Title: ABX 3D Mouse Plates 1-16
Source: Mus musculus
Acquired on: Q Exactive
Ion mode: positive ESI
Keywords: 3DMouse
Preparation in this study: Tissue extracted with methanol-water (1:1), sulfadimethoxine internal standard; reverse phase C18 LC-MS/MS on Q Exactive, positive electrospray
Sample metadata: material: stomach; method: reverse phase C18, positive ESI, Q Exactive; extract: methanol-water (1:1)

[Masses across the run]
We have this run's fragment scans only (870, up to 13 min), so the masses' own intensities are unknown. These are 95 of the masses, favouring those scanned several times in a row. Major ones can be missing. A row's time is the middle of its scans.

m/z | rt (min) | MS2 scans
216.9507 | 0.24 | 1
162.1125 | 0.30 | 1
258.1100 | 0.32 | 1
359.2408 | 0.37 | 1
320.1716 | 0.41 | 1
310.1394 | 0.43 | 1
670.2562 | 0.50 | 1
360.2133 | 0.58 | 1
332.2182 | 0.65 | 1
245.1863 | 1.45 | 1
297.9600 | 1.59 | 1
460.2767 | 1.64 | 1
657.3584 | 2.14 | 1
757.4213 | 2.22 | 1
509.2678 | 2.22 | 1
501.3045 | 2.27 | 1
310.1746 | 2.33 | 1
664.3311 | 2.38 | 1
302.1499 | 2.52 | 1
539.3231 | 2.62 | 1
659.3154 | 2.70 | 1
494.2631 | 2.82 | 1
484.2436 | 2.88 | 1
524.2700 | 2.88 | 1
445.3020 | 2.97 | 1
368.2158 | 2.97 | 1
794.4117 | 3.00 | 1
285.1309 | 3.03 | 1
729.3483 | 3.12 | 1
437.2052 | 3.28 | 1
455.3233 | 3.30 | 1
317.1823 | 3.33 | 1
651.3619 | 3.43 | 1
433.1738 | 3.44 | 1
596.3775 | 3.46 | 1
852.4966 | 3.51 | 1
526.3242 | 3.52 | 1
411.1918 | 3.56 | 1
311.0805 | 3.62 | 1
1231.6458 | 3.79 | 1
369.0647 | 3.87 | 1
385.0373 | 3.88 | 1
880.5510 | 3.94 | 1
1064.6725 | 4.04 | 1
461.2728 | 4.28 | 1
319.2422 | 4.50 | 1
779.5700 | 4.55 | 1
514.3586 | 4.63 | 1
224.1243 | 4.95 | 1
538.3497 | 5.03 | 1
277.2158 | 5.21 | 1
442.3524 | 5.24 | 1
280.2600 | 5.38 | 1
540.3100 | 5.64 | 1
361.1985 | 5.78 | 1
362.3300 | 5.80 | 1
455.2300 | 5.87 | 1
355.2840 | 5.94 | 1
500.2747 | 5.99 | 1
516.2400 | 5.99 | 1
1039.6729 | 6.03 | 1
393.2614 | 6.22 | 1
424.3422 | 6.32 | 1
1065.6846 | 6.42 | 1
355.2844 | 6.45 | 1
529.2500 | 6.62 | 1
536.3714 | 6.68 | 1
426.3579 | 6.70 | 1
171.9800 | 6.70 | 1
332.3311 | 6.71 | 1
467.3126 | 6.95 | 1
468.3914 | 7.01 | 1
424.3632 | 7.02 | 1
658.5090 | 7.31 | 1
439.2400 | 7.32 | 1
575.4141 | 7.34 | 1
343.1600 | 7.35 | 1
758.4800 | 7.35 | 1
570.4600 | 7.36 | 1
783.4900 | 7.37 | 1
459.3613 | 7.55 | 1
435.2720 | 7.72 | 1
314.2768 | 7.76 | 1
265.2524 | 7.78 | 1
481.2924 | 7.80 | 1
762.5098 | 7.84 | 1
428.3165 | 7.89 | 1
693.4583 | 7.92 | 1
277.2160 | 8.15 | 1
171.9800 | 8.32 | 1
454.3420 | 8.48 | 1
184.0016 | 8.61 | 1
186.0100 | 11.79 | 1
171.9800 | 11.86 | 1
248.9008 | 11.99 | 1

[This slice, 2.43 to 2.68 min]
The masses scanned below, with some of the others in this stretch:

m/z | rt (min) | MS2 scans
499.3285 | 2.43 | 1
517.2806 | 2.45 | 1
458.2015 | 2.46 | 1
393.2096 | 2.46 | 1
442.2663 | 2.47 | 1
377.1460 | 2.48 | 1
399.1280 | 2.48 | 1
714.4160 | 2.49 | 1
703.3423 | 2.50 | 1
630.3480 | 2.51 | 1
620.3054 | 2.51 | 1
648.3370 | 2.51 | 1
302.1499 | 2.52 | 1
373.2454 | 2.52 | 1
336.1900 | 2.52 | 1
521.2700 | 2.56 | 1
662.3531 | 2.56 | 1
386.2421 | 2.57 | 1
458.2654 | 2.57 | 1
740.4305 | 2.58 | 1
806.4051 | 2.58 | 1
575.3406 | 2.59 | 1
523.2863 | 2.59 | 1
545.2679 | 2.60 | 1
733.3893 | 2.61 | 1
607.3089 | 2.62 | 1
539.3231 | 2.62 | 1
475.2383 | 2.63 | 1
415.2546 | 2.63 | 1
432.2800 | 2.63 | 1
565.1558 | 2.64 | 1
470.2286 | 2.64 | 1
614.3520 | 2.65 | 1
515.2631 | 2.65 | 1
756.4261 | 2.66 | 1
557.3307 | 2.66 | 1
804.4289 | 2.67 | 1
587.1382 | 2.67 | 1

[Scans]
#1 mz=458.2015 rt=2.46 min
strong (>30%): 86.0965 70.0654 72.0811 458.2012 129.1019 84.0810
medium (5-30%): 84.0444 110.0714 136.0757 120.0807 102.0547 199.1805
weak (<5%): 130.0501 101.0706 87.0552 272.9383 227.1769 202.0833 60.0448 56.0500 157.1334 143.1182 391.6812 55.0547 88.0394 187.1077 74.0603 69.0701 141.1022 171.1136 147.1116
Fragments with one fitting formula: 120.0807 C8H10N+, 110.0714 C5H8N3+, 102.0547 C4H8NO2+, 86.0965 C5H12N+, 84.0810 C5H10N+, 84.0444 C4H6NO+, 72.0811 C4H10N+, 70.0654 C4H8N+.

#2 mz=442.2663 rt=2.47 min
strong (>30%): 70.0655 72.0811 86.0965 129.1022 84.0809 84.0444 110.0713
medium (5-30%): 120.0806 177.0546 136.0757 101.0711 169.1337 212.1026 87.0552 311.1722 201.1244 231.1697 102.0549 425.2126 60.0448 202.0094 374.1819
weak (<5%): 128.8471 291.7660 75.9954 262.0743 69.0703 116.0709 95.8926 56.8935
Composition C20H36N5O6+; not identified further. Another ion of the same compound would help confirm this.
Peaks: 311.1722 C14H23N4O4+ (C6H13NO2 lost) | 231.1697 C11H23N2O3+ | 212.1026 C9H14N3O3+ | 202.0094 C5H4N3O6+ | 201.1244 C9H17N2O3+ | 177.0546 C10H9O3+ | 169.1337 C9H17N2O+ | 136.0757 C8H10NO+ | 129.1022 C6H13N2O+ | 120.0806 C8H10N+ | 116.0709 C5H10NO2+ | 110.0713 C5H8N3+ | 102.0549 C4H8NO2+ | 101.0711 C4H9N2O+ | 87.0552 C3H7N2O+ | 86.0965 C5H12N+ | 84.0809 C5H10N+ | 84.0444 C4H6NO+ | 72.0811 C4H10N+ | 70.0655 C4H8N+ | 69.0703 C5H9+ | 60.0448 C2H6NO+

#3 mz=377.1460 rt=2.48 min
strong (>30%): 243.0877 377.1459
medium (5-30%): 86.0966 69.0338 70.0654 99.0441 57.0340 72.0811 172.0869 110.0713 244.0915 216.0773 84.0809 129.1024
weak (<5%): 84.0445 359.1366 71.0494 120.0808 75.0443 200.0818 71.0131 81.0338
Level 3: C17H20N4O6 | [M+H]+ | Riboflavin or isomer | Cc1cc2nc3c(=O)[nH]c(=O)nc-3n(CC(O)C(O)C(O)CO)c2cc1C.
Peaks: 377.1459 C17H21N4O6+ precursor | 359.1366 C17H19N4O5+ (H2O lost) | 216.0773 C11H10N3O2+ (C6H11NO4 lost) | 200.0818 C11H10N3O+ (C6H11NO5 lost) | 172.0869 C10H10N3+ | 99.0441 C5H7O2+ | 81.0338 C5H5O+ | 75.0443 C3H7O2+ | 71.0494 C4H7O+ | 71.0131 C3H3O2+ | 69.0338 C4H5O+ | 57.0340 C3H5O+

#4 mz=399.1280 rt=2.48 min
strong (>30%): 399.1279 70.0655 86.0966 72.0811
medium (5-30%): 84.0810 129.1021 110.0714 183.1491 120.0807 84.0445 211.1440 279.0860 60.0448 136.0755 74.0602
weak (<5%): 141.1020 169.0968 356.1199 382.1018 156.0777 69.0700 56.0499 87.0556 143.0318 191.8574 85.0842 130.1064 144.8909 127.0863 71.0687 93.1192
Appears at about the same time as scan 3, and the two masses fit one molecule, C17H20N4O6, as [M+H]+ there and [M+Na]+ here. [M+Na]+ of C17H20N4O6, probably Riboflavin, Cc1cc2nc3c(=O)[nH]c(=O)nc-3n(CC(O)C(O)C(O)CO)c2cc1C.
Peaks: 399.1279 C17H20N4NaO6+ precursor | 382.1018 C17H17N3NaO6+ (NH3 lost) | 169.0968 C8H13N2O2+ | 141.1020 C7H13N2O+ | 136.0755 C8H10NO+ | 129.1021 C6H13N2O+ | 120.0807 C8H10N+ | 110.0714 C5H8N3+ | 86.0966 C5H12N+ | 84.0810 C5H10N+ | 84.0445 C4H6NO+ | 74.0602 C3H8NO+ | 72.0811 C4H10N+ | 70.0655 C4H8N+ | 60.0448 C2H6NO+
Possible structures for C17H20N4O6 [M+Na]+ (probability): Riboflavin, Cc1cc2nc3c(=O)[nH]c(=O)nc-3n(CC(O)C(O)C(O)CO)c2cc1C: 0.76 | something else: 0.24

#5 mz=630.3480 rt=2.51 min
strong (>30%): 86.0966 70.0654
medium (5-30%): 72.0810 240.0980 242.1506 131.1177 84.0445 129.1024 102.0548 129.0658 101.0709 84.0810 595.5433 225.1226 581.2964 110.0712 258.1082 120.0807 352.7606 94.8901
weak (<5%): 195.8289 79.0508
Fragments with one fitting formula: 129.1024 C6H13N2O+, 129.0658 C5H9N2O2+, 120.0807 C8H10N+, 110.0712 C5H8N3+, 102.0548 C4H8NO2+, 101.0709 C4H9N2O+, 86.0966 C5H12N+, 84.0810 C5H10N+, 84.0445 C4H6NO+, 72.0810 C4H10N+, 70.0654 C4H8N+.

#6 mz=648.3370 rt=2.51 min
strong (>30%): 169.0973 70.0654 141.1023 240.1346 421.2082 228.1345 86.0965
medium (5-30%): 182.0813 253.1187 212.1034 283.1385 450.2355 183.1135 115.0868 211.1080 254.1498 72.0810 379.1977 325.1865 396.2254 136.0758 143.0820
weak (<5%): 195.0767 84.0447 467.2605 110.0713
Likely formula C30H45N7O9 ([M+H]+, ion C30H46N7O9+).
Peaks: 467.2605 C21H35N6O6+ (C9H11NO3 lost) | 450.2355 C21H32N5O6+ (C9H14N2O3 lost) | 421.2082 C20H29N4O6+ | 396.2254 C18H30N5O5+ | 283.1385 C11H23O8+ | 254.1498 C12H20N3O3+ | 253.1187 C12H17N2O4+ | 240.1346 C11H18N3O3+ | 228.1345 C10H18N3O3+ | 212.1034 C9H14N3O3+ | 211.1080 C10H15N2O3+ | 195.0767 C9H11N2O3+ | 183.1135 C9H15N2O2+ | 182.0813 C9H12NO3+ | 169.0973 C8H13N2O2+ | 143.0820 C6H11N2O2+ | 141.1023 C7H13N2O+ | 136.0758 C8H10NO+ | 115.0868 C5H11N2O+ | 86.0965 C5H12N+ | 84.0447 C4H6NO+ | 72.0810 C4H10N+ | 70.0654 C4H8N+
Possible structures for C30H45N7O9 [M+H]+ (probability): CC(C)CC(N)C(=O)NC(CC(N)=O)C(=O)N1CCCC1C(=O)NC(C)C(=O)NC(C)C(=O)NC(Cc1ccc(O)cc1)C(=O)O (in silico): 0.15 | something else: 0.85

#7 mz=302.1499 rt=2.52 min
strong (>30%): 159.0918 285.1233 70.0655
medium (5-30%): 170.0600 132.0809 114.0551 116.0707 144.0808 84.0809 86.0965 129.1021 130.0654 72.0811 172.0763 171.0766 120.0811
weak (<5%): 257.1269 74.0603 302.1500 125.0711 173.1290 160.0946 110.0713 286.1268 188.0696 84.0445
C16H19N3O3, [M+H]+: trp-pro or an isomer (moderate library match). NC(Cc1c[nH]c2ccccc12)C(=O)N1CCCC1C(=O)O.
Peaks: 302.1500 C16H20N3O3+ precursor | 285.1233 C16H17N2O3+ (NH3 lost) | 170.0600 C11H8NO+ (C5H12N2O2 lost) | 159.0918 C10H11N2+ (C6H9NO3 lost) | 144.0808 C10H10N+ (C6H10N2O3 lost) | 132.0809 C9H10N+ (C7H10N2O3 lost)

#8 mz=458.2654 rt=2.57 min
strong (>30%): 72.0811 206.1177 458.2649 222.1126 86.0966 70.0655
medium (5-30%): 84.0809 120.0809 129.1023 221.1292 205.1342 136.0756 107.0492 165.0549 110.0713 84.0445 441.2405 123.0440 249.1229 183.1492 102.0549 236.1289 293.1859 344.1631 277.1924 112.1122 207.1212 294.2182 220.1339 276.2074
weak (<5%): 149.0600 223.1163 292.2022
Likely formula C25H35N3O5 ([M+H]+, ion C25H36N3O5+).
Peaks: 458.2649 C25H36N3O5+ precursor | 441.2405 C25H33N2O5+ (NH3 lost) | 294.2182 C16H28N3O2+ (C9H8O3 lost) | 293.1859 C16H25N2O3+ (C9H11NO2 lost) | 277.1924 C16H25N2O2+ (C9H11NO3 lost) | 276.2074 C16H26N3O+ (C9H10O4 lost) | 249.1229 C13H17N2O3+ | 236.1289 C13H18NO3+ | 222.1126 C12H16NO3+ | 221.1292 C12H17N2O2+ | 220.1339 C13H18NO2+ | 206.1177 C12H16NO2+ | 205.1342 C12H17N2O+ | 183.1492 C10H19N2O+ | 165.0549 C9H9O3+ | 136.0756 C8H10NO+ | 129.1023 C6H13N2O+ | 123.0440 C7H7O2+ | 120.0809 C8H10N+ | 112.1122 C7H14N+ | 110.0713 C5H8N3+ | 107.0492 C7H7O+ | 102.0549 C4H8NO2+ | 86.0966 C5H12N+ | 84.0809 C5H10N+ | 84.0445 C4H6NO+ | 72.0811 C4H10N+ | 70.0655 C4H8N+
Possible structures for C25H35N3O5 [M+H]+ (probability): NCCCCN(CCCNC(=O)CCc1ccc(O)cc1)C(=O)CCc1ccc(O)c(O)c1 (in silico): 0.10 | NCCCCN(CCCNC(=O)CCc1ccc(O)c(O)c1)C(=O)CCc1ccc(O)cc1 (in silico): 0.06 | something else: 0.84

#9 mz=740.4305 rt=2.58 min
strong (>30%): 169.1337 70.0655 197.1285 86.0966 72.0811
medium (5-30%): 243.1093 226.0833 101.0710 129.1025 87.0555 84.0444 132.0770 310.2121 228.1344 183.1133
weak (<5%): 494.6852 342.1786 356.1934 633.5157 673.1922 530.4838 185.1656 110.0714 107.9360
Likely formula C33H57N9O10 ([M+H]+, ion C33H58N9O10+). Likely class: Polypeptides.
Peaks: 310.2121 C16H28N3O3+ | 228.1344 C10H18N3O3+ | 197.1285 C10H17N2O2+ | 183.1133 C9H15N2O2+ | 169.1337 C9H17N2O+ | 132.0770 C4H10N3O2+ | 129.1025 C6H13N2O+ | 101.0710 C4H9N2O+ | 87.0555 C3H7N2O+ | 86.0966 C5H12N+ | 84.0444 C4H6NO+ | 72.0811 C4H10N+ | 70.0655 C4H8N+

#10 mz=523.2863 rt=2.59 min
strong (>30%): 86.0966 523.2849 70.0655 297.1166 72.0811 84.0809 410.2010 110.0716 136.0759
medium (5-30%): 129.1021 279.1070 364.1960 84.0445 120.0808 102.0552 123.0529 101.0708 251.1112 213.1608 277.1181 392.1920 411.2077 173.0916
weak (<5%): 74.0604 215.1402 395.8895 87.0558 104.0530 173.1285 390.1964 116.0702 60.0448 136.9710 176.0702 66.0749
Ion formula probably C22H40N6NaO7+. Another ion of the same compound would help confirm this.
Peaks: 523.2849 C22H40N6NaO7+ precursor | 410.2010 C16H29N5NaO6+ (C6H11NO lost) | 392.1920 C16H27N5NaO5+ (C6H13NO2 lost) | 364.1960 C15H27N5NaO4+ (C7H13NO3 lost) | 279.1070 C10H16N4NaO4+ | 173.1285 C8H17N2O2+ | 173.0916 C7H13N2O3+ | 136.0759 C8H10NO+ | 129.1021 C6H13N2O+ | 123.0529 C4H8N2NaO+ | 120.0808 C8H10N+ | 110.0716 C5H8N3+ | 102.0552 C4H8NO2+ | 101.0708 C4H9N2O+ | 87.0558 C3H7N2O+ | 86.0966 C5H12N+ | 84.0809 C5H10N+ | 84.0445 C4H6NO+ | 74.0604 C3H8NO+ | 72.0811 C4H10N+ | 70.0655 C4H8N+

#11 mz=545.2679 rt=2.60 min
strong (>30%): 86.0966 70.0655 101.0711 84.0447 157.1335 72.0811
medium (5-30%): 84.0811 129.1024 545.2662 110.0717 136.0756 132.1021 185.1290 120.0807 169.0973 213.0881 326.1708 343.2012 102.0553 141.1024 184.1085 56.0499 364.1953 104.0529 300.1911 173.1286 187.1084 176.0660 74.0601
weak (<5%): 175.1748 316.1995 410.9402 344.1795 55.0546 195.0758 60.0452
Fragments with one fitting formula: 141.1024 C7H13N2O+, 132.1021 C6H14NO2+, 129.1024 C6H13N2O+, 120.0807 C8H10N+, 102.0553 C4H8NO2+, 101.0711 C4H9N2O+, 86.0966 C5H12N+, 84.0811 C5H10N+, 84.0447 C4H6NO+, 74.0601 C3H8NO+, 72.0811 C4H10N+, 70.0655 C4H8N+, 56.0499 C3H6N+.

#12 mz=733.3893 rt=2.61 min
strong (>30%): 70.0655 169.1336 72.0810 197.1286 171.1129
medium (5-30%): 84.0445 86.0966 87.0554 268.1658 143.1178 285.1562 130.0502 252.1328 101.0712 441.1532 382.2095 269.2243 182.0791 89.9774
Fragments with one fitting formula: 130.0502 C5H8NO3+, 101.0712 C4H9N2O+, 87.0554 C3H7N2O+, 86.0966 C5H12N+, 84.0445 C4H6NO+, 72.0810 C4H10N+, 70.0655 C4H8N+. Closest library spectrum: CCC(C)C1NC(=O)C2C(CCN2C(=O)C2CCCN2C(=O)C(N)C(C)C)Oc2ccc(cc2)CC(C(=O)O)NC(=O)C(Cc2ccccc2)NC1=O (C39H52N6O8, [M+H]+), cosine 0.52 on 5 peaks; too weak to name it.

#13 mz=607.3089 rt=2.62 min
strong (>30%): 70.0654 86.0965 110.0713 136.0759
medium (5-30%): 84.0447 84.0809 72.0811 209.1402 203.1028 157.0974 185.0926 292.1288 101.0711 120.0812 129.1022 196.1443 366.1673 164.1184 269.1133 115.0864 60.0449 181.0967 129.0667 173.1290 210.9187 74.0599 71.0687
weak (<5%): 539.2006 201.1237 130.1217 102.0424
Likely formula C28H42N6O9 ([M+H]+, ion C28H43N6O9+). Likely class: Polypeptides.
Peaks: 366.1673 C17H24N3O6+ | 292.1288 C14H18N3O4+ | 269.1133 C12H17N2O5+ | 209.1402 C10H17N4O+ | 203.1028 C8H15N2O4+ | 201.1237 C9H17N2O3+ | 196.1443 C10H18N3O+ | 185.0926 C8H13N2O3+ | 181.0967 C9H13N2O2+ | 173.1290 C8H17N2O2+ | 164.1184 C9H14N3+ | 157.0974 C7H13N2O2+ | 136.0759 C8H10NO+ | 129.1022 C6H13N2O+ | 129.0667 C5H9N2O2+ | 120.0812 C8H10N+ | 115.0864 C5H11N2O+ | 110.0713 C5H8N3+ | 101.0711 C4H9N2O+ | 86.0965 C5H12N+ | 84.0809 C5H10N+ | 84.0447 C4H6NO+ | 74.0599 C3H8NO+ | 72.0811 C4H10N+ | 70.0654 C4H8N+ | 60.0449 C2H6NO+

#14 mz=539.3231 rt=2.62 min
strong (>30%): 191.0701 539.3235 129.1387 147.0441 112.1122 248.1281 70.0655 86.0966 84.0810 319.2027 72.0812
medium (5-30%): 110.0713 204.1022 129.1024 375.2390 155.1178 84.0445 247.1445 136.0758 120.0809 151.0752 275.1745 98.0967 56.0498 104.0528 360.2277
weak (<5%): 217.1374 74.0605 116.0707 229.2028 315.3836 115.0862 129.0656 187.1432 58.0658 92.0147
Likely formula C30H42N4O5 ([M+H]+, ion C30H43N4O5+).
Peaks: 539.3235 C30H43N4O5+ precursor | 375.2390 C20H31N4O3+ (C10H12O2 lost) | 360.2277 C20H30N3O3+ (C10H13NO2 lost) | 319.2027 C18H27N2O3+ | 275.1745 C16H23N2O2+ | 248.1281 C14H18NO3+ | 247.1445 C14H19N2O2+ | 229.2028 C11H25N4O+ | 204.1022 C12H14NO2+ | 191.0701 C11H11O3+ | 155.1178 C8H15N2O+ | 151.0752 C9H11O2+ | 147.0441 C9H7O2+ | 136.0758 C8H10NO+ | 129.1387 C7H17N2+ | 129.1024 C6H13N2O+ | 129.0656 C5H9N2O2+ | 120.0809 C8H10N+ | 116.0707 C5H10NO2+ | 115.0862 C5H11N2O+ | 112.1122 C7H14N+ | 110.0713 C5H8N3+ | 98.0967 C6H12N+ | 86.0966 C5H12N+ | 84.0810 C5H10N+ | 84.0445 C4H6NO+ | 74.0605 C3H8NO+ | 72.0812 C4H10N+ | 70.0655 C4H8N+ | 56.0498 C3H6N+
Possible structures for C30H42N4O5 [M+H]+ (probability): COc1ccc(C=CC(=O)N2CCCCNCCCNC(c3ccc(O)cc3)CC(=O)NCCC2)cc1OC (in silico): 0.11 | something else: 0.89

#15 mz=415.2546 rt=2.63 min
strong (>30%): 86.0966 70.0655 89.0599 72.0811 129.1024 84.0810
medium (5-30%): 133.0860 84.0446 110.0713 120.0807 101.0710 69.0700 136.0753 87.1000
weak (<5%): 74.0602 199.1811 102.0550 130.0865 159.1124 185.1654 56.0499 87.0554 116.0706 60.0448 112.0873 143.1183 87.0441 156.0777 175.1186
Fragments with one fitting formula: 133.0860 C6H13O3+, 129.1024 C6H13N2O+, 120.0807 C8H10N+, 110.0713 C5H8N3+, 101.0710 C4H9N2O+, 89.0599 C4H9O2+, 86.0966 C5H12N+, 84.0810 C5H10N+, 84.0446 C4H6NO+, 72.0811 C4H10N+, 70.0655 C4H8N+, 69.0700 C5H9+. Formula candidates: C19H35N4O6+, score 0.21.

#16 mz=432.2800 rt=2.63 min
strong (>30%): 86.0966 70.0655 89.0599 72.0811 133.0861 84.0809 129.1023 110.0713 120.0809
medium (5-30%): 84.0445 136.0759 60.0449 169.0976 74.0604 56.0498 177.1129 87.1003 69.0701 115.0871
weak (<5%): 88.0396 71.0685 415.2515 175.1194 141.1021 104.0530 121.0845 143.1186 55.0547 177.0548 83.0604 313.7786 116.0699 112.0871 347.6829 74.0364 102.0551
Composition C18H42NO10+; not identified further. Likely class: Organooxygen compounds.
Peaks: 177.1129 C8H17O4+ | 133.0861 C6H13O3+ | 89.0599 C4H9O2+ | 69.0701 C5H9+

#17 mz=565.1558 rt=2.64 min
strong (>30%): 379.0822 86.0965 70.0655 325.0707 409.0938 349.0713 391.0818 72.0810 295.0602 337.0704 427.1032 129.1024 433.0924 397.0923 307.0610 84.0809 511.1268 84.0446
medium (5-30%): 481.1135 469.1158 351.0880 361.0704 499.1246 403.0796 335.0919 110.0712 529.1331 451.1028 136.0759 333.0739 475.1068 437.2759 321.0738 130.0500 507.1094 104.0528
Fragments with one fitting formula: 136.0759 C8H10NO+, 130.0500 C5H8NO3+, 129.1024 C6H13N2O+, 110.0712 C5H8N3+, 86.0965 C5H12N+, 84.0809 C5H10N+, 84.0446 C4H6NO+, 72.0810 C4H10N+, 70.0655 C4H8N+.

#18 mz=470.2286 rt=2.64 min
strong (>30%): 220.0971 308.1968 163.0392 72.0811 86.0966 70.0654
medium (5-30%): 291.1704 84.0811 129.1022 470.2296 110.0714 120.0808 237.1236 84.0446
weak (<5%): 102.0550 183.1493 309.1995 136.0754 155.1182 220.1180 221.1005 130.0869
[M+H]+ of C25H31N3O6; a weak lead is NCCCCN(CCCNC(=O)C=Cc1ccc(O)c(O)c1)C(=O)C=Cc1ccc(O)c(O)c1 or something close to it.
Peaks: 470.2296 C25H32N3O6+ precursor | 308.1968 C16H26N3O3+ (C9H6O3 lost) | 291.1704 C16H23N2O3+ (C9H9NO3 lost) | 237.1236 C12H17N2O3+ | 220.0971 C12H14NO3+ | 183.1493 C10H19N2O+ | 163.0392 C9H7O3+ | 136.0754 C8H10NO+ | 129.1022 C6H13N2O+ | 120.0808 C8H10N+ | 110.0714 C5H8N3+ | 102.0550 C4H8NO2+ | 86.0966 C5H12N+ | 84.0811 C5H10N+ | 84.0446 C4H6NO+ | 72.0811 C4H10N+ | 70.0654 C4H8N+
Possible structures for C25H31N3O6 [M+H]+ (probability): NCCCCN(CCCNC(=O)C=Cc1ccc(O)c(O)c1)C(=O)C=Cc1ccc(O)c(O)c1: 0.11 | NCCCCNCCCN(C(=O)C=Cc1ccc(O)c(O)c1)C(=O)C=Cc1ccc(O)c(O)c1: 0.04 | NCCCN(CCCCNC(=O)C=Cc1ccc(O)c(O)c1)C(=O)C=Cc1ccc(O)c(O)c1: 0.03 | something else: 0.82

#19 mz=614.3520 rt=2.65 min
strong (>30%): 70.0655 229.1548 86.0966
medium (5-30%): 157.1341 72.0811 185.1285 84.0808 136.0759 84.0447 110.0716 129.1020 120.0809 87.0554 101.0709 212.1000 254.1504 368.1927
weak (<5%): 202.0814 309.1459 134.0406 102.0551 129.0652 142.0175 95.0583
Likely formula C27H47N7O9 ([M+H]+, ion C27H48N7O9+).
Peaks: 254.1504 C12H20N3O3+ | 229.1548 C11H21N2O3+ | 185.1285 C9H17N2O2+ | 157.1341 C8H17N2O+ | 136.0759 C8H10NO+ | 129.1020 C6H13N2O+ | 120.0809 C8H10N+ | 110.0716 C5H8N3+ | 102.0551 C4H8NO2+ | 101.0709 C4H9N2O+ | 87.0554 C3H7N2O+ | 86.0966 C5H12N+ | 84.0808 C5H10N+ | 84.0447 C4H6NO+ | 72.0811 C4H10N+ | 70.0655 C4H8N+

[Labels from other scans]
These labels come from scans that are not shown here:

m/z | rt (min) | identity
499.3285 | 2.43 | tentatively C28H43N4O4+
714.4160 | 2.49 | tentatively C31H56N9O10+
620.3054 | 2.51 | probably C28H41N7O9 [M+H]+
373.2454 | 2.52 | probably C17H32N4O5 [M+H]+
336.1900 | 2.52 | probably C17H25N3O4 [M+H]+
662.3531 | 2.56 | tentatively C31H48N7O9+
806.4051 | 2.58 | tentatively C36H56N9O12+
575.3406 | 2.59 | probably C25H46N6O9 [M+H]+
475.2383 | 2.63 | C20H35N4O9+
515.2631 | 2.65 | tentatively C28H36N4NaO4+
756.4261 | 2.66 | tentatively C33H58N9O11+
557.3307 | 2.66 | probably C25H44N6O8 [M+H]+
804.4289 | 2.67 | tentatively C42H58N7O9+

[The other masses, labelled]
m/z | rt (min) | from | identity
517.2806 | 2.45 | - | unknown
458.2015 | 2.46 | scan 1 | unknown
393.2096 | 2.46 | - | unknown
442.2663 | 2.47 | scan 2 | probably C20H36N5O6+
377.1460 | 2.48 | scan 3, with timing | probably [M+H]+ of the molecule that gives 399.1280 (likely Riboflavin)
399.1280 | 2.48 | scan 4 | likely Riboflavin, C17H20N4O6 [M+Na]+
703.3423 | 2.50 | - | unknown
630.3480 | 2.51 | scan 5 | unknown
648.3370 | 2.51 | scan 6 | probably C30H45N7O9 [M+H]+
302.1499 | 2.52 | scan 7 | tentatively trp-pro or an isomer, C16H19N3O3 [M+H]+
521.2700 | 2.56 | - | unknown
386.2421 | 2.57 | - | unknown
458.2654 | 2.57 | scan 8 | probably C25H35N3O5 [M+H]+
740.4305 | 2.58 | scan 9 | probably C33H57N9O10 [M+H]+
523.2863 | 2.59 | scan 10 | tentatively C22H40N6NaO7+
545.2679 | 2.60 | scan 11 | unknown
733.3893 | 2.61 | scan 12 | unknown
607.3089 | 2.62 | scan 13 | probably C28H42N6O9 [M+H]+
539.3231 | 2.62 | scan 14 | probably C30H42N4O5 [M+H]+
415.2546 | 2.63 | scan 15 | unknown
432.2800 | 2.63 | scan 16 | C18H42NO10+
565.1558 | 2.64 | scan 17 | unknown
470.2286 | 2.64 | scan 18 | tentatively NCCCCN(CCCNC(=O)C=Cc1ccc(O)c(O)c1)C(=O)C=Cc1ccc(O)c(O)c1 or an isomer, C25H31N3O6 [M+H]+
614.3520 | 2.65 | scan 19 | probably C27H47N7O9 [M+H]+
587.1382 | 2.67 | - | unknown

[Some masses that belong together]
- At 2.48 min, 2 masses probably come from one molecule, likely Riboflavin (C17H20N4O6): 399.1280 [M+Na]+ and 377.1460 [M+H]+.